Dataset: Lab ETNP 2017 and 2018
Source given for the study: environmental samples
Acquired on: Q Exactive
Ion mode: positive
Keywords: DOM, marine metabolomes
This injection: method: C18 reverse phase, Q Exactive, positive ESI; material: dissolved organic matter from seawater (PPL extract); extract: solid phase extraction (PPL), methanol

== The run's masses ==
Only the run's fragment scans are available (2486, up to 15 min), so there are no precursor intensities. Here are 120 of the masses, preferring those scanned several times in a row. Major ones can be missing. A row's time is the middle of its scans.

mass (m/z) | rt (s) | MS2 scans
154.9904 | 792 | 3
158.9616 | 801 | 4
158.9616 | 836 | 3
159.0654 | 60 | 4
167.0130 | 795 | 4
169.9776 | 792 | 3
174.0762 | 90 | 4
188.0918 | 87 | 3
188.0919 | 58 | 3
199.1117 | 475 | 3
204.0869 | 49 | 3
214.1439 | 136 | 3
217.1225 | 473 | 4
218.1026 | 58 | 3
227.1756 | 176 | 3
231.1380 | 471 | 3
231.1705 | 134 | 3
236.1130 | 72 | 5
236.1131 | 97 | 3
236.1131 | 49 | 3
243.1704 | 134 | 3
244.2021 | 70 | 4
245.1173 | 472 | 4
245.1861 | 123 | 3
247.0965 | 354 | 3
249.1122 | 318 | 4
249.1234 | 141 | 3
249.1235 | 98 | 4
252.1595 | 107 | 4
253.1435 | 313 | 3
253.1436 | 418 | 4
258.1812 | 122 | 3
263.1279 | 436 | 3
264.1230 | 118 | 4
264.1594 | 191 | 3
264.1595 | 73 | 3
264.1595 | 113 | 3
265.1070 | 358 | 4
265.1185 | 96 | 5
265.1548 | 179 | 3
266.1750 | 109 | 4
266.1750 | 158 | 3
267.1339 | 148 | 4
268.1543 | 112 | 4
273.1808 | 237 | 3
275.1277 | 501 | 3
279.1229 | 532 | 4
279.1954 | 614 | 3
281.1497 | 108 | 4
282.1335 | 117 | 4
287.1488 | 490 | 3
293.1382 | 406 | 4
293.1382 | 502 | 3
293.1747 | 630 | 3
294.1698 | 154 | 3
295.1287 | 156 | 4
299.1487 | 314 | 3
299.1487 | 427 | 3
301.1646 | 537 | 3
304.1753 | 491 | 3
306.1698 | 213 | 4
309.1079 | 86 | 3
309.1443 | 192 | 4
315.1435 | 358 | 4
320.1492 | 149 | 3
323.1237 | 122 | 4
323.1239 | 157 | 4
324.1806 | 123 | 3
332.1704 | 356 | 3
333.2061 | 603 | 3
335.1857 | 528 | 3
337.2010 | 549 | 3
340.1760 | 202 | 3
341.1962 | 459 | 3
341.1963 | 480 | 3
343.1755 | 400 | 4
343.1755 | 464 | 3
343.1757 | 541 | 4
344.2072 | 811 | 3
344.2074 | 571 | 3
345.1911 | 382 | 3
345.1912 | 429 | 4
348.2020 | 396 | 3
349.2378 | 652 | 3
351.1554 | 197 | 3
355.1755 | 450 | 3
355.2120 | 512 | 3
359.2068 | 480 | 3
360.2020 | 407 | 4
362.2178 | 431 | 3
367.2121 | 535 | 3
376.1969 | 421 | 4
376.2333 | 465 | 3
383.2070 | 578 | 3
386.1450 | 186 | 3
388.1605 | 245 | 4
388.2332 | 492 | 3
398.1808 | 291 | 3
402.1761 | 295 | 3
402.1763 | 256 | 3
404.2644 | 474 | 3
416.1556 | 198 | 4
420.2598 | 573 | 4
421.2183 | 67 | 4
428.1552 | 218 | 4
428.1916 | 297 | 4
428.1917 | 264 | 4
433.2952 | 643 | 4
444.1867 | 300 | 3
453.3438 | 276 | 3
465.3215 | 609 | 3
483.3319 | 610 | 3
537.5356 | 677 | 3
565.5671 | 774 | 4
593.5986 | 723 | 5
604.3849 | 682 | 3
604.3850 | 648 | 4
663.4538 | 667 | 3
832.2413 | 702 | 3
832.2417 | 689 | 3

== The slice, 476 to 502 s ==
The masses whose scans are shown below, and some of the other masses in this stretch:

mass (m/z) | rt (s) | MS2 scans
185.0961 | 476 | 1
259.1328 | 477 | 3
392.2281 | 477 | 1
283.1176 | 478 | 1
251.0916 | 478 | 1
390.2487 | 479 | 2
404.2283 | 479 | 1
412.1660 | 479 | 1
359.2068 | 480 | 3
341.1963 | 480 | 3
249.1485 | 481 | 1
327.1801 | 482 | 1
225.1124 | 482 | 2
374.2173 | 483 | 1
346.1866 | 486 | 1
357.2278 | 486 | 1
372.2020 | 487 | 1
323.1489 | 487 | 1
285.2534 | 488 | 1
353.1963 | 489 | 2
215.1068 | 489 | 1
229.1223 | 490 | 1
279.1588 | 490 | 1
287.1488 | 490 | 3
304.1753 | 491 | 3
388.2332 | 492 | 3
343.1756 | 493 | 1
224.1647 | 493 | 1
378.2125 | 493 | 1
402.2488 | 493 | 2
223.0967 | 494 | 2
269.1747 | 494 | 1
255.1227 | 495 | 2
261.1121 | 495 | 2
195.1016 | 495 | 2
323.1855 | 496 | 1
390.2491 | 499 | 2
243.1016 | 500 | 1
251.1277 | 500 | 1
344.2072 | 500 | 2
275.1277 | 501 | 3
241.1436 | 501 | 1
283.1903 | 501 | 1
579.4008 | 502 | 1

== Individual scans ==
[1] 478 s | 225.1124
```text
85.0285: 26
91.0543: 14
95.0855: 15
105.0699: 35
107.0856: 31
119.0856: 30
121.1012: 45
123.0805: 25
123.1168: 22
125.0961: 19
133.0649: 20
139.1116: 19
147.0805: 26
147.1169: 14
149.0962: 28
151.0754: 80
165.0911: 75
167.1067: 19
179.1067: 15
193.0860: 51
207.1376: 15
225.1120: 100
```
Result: Composition C12H17O4+; not identified further.

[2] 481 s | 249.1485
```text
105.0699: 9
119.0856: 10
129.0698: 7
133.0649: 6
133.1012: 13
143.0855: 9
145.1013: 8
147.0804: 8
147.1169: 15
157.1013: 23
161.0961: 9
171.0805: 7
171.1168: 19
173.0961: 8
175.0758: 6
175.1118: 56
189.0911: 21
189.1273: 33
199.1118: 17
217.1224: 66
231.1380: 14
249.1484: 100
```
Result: Composition C15H21O3+; not identified further.

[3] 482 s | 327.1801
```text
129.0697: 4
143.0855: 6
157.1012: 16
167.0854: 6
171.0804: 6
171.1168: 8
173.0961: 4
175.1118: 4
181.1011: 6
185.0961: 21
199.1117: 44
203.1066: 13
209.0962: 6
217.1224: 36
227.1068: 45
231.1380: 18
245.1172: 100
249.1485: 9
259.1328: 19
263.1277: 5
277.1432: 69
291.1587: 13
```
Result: Composition C17H27O6+; not identified further.

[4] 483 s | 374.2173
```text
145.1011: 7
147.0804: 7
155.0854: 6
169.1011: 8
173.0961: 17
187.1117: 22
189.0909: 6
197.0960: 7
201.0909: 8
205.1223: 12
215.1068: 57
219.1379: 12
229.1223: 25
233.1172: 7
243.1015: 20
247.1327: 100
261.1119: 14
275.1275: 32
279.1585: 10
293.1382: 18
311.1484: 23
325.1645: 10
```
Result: Assigned ions: 275.1275 C16H19O4+, 247.1327 C15H19O3+. Likely formula C18H28O7 ([M+NH4]+, ion C18H32NO7+).

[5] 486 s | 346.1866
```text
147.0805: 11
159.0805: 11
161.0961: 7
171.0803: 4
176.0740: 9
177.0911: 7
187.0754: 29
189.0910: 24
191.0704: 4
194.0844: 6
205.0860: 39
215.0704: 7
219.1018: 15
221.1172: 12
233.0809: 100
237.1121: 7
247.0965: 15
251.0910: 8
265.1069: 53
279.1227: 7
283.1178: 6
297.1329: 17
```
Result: Tentative composition C16H28NO7+.

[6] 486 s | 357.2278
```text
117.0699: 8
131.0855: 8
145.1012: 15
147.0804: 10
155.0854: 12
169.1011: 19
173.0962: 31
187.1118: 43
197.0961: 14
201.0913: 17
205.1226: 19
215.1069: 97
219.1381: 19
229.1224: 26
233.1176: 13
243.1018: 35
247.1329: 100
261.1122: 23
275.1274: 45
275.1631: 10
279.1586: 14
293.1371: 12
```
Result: Likely calcium adduct ion: CaC14H36N3O3Na+.

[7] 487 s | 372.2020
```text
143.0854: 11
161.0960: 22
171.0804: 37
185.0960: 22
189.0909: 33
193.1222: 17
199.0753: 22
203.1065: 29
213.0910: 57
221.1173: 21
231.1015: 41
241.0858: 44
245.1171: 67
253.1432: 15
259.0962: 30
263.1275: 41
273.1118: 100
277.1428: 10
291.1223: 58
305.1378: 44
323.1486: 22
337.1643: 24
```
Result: Fragments: 291.1223 C16H19O5+, 273.1118 C16H17O4+, 245.1171 C15H17O3+. Likely formula C18H26O7 ([M+NH4]+, ion C18H30NO7+).

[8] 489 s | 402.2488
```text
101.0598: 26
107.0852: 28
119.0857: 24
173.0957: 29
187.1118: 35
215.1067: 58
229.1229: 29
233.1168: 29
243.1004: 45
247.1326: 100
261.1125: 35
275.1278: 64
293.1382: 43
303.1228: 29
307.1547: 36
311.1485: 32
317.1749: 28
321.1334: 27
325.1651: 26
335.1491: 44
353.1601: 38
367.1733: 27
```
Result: Peaks explained: 307.1547 C17H23O5+, 215.1067 C14H15O2+, 187.1118 C13H15O+, 173.0957 C12H13O+. Likely formula C20H32O7 ([M+NH4]+, ion C20H36NO7+).

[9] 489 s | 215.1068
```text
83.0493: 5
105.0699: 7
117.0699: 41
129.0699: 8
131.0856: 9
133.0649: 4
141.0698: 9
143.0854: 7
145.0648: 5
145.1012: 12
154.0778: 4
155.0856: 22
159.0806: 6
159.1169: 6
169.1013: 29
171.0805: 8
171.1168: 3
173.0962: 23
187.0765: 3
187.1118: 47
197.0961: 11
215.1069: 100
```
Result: Composition C14H15O2+; not identified further.

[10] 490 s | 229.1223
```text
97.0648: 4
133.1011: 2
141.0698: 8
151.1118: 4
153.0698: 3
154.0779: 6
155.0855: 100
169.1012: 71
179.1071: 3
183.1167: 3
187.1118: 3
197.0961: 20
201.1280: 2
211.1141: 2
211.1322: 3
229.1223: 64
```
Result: Fragments: 197.0961 C14H13O+, 169.1012 C13H13+, 155.0855 C12H11+. Composition C15H17O2+; not identified further.

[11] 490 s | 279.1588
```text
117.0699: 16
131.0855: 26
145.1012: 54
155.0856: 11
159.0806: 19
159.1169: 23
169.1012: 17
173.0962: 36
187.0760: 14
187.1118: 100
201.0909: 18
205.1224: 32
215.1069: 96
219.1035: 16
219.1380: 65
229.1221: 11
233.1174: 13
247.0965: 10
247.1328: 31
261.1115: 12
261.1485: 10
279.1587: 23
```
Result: Assigned product ions: 247.1328 C15H19O3+, 219.1380 C14H19O2+, 215.1069 C14H15O2+, 205.1224 C13H17O2+, 187.1118 C13H15O+, 173.0962 C12H13O+. Composition C16H23O4+; not identified further.

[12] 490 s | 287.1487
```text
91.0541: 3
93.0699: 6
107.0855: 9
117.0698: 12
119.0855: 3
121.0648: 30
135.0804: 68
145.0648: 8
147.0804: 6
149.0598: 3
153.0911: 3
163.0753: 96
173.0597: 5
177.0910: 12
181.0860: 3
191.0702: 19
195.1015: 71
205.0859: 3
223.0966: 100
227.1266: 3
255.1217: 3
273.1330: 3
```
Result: Likely formula C14H22O6 ([M+H]+, ion C14H23O6+).

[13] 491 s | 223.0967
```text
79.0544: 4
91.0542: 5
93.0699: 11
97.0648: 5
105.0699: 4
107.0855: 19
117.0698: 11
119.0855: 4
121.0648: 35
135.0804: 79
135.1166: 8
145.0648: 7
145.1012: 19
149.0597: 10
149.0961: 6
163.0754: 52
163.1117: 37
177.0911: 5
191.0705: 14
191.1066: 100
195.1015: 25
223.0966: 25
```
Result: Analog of 2-Methyl-3-methoxy-4-phenylbutyric acid (COC(Cc1ccccc1)C(C)C(=O)O); mass difference +13.9793, +O -H2. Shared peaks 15, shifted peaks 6. Formula C12H14O4, [M+H]+. The link is tentative.

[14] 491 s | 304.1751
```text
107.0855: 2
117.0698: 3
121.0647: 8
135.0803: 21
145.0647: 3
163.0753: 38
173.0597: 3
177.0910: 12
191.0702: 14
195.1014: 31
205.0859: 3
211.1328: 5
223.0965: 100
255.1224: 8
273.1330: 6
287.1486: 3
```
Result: Elutes with scan 12, and together they fit one molecule, C14H22O6, as [M+H]+ there and [M+NH4]+ here. So this ion is probably C14H26NO6+.

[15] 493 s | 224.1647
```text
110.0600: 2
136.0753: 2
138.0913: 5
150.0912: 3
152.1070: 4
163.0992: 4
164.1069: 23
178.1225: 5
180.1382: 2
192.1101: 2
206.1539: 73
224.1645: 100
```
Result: Assigned ions: 206.1539 C13H20NO+, 178.1225 C11H16NO+, 164.1069 C10H14NO+, 138.0913 C8H12NO+. Likely formula C13H21NO2 ([M+H]+, ion C13H22NO2+).

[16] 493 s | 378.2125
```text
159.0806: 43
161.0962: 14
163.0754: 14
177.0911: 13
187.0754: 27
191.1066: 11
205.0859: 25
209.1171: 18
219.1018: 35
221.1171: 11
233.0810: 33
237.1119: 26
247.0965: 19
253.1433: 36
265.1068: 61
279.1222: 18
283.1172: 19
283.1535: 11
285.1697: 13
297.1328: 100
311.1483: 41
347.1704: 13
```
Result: Tentative composition C17H32NO8+.
Ranked candidates for C17H28O8 [M+NH4]+:
  COC(=O)C(O)C1(C(=O)OC)C2CCCCCCC(O)C1OC2OC (0.07)
  tetramethyl nonane-1,2,3,9-tetracarboxylate, COC(=O)CCCCCCC(C(=O)OC)C(CC(=O)OC)C(=O)OC (0.03)
  something else (0.90)

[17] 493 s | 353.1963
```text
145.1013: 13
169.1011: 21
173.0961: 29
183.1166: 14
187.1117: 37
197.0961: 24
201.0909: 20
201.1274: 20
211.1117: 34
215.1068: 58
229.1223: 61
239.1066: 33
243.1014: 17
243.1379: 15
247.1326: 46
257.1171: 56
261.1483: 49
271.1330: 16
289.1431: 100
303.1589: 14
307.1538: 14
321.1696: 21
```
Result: Assigned ions: 289.1431 C17H21O4+, 261.1483 C16H21O3+, 257.1171 C16H17O3+, 247.1326 C15H19O3+, 239.1066 C16H15O2+, 187.1117 C13H15O+. Likely formula C19H28O6 ([M+H]+, ion C19H29O6+).

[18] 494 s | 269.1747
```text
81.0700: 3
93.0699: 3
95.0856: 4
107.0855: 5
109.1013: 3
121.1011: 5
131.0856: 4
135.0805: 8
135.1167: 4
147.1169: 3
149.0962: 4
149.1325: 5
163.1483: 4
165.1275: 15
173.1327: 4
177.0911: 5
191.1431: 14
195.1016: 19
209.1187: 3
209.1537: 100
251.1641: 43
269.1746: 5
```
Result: Assigned ions: 251.1641 C15H23O3+, 209.1537 C13H21O2+, 195.1016 C11H15O3+, 191.1431 C13H19O+, 165.1275 C11H17O+, 135.0805 C9H11O+. Composition C15H25O4+; not identified further.

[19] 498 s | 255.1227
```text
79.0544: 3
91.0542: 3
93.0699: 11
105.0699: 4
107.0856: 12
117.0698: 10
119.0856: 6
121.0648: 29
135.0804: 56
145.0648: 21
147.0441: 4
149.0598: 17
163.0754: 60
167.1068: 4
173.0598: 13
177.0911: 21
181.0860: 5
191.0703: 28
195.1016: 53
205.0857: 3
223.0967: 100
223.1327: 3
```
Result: Likely formula C13H18O5 ([M+H]+, ion C13H19O5+).

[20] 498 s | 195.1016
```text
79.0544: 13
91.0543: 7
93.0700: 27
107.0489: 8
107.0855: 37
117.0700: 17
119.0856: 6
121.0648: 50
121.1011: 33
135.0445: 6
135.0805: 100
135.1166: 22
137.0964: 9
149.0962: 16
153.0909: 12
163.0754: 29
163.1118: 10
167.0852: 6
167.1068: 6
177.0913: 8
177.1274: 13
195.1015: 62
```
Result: Composition C11H15O3+; not identified further.

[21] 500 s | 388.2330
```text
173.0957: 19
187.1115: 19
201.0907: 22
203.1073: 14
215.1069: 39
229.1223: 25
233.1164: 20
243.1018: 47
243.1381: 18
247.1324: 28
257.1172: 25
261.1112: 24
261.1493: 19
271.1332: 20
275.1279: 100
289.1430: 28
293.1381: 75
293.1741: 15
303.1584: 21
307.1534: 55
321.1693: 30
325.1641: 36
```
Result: Likely formula C19H30O7 ([M+NH4]+, ion C19H34NO7+).

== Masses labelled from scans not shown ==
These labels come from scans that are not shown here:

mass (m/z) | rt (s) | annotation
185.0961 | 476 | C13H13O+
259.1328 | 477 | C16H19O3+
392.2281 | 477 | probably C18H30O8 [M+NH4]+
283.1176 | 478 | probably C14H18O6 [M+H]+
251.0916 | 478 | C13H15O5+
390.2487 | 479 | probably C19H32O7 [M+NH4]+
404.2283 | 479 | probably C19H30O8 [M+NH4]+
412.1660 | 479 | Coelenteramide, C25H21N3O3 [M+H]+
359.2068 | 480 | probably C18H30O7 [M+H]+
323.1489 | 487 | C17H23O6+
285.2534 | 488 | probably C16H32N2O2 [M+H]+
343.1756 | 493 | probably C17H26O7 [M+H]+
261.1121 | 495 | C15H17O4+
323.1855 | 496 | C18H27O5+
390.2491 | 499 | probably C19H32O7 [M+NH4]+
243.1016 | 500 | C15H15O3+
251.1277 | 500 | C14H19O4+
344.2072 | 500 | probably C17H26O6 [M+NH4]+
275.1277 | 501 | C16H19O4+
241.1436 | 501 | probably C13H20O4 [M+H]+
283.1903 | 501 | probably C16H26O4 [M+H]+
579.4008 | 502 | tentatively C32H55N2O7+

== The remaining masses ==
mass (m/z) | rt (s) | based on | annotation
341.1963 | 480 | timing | probably [M+H-H2O]+ of the molecule that gives 359.2068 (C18H30O7)
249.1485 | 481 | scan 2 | C15H21O3+
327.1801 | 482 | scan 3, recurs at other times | C17H27O6+ (perhaps background, or a peak's tail)
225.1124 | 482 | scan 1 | C12H17O4+
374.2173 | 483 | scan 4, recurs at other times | probably C18H28O7 [M+NH4]+ (perhaps background, or a peak's tail)
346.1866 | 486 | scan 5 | tentatively C16H28NO7+
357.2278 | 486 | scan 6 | probably a calcium adduct ion
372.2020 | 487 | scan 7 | probably C18H26O7 [M+NH4]+
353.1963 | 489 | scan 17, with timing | probably [M+H-H2O]+ of the molecule that gives 388.2332 (C19H30O7)
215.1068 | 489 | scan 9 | C14H15O2+
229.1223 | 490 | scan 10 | C15H17O2+
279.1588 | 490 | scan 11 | C16H23O4+
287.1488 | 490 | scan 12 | probably C14H22O6 [M+H]+
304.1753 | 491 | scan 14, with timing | probably [M+NH4]+ of the molecule that gives 287.1488 (C14H22O6)
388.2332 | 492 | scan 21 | probably C19H30O7 [M+NH4]+
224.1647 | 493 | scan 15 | probably C13H21NO2 [M+H]+
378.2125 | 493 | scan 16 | tentatively C17H32NO8+
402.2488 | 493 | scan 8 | probably C20H32O7 [M+NH4]+
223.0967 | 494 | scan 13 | probably C12H14O4 [M+H]+
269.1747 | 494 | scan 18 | C15H25O4+
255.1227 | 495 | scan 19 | probably C13H18O5 [M+H]+
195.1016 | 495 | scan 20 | C11H15O3+

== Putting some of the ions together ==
- At 480 s, 2 masses probably come from one molecule, C18H30O7: 359.2068 [M+H]+ and 341.1963 [M+H-H2O]+.
- At 490 s, 2 masses probably come from one molecule, C14H22O6: 287.1488 [M+H]+ and 304.1753 [M+NH4]+.
- At 492 s, 2 masses probably come from one molecule, C19H30O7: 388.2332 [M+NH4]+ and 353.1963 [M+H-H2O]+.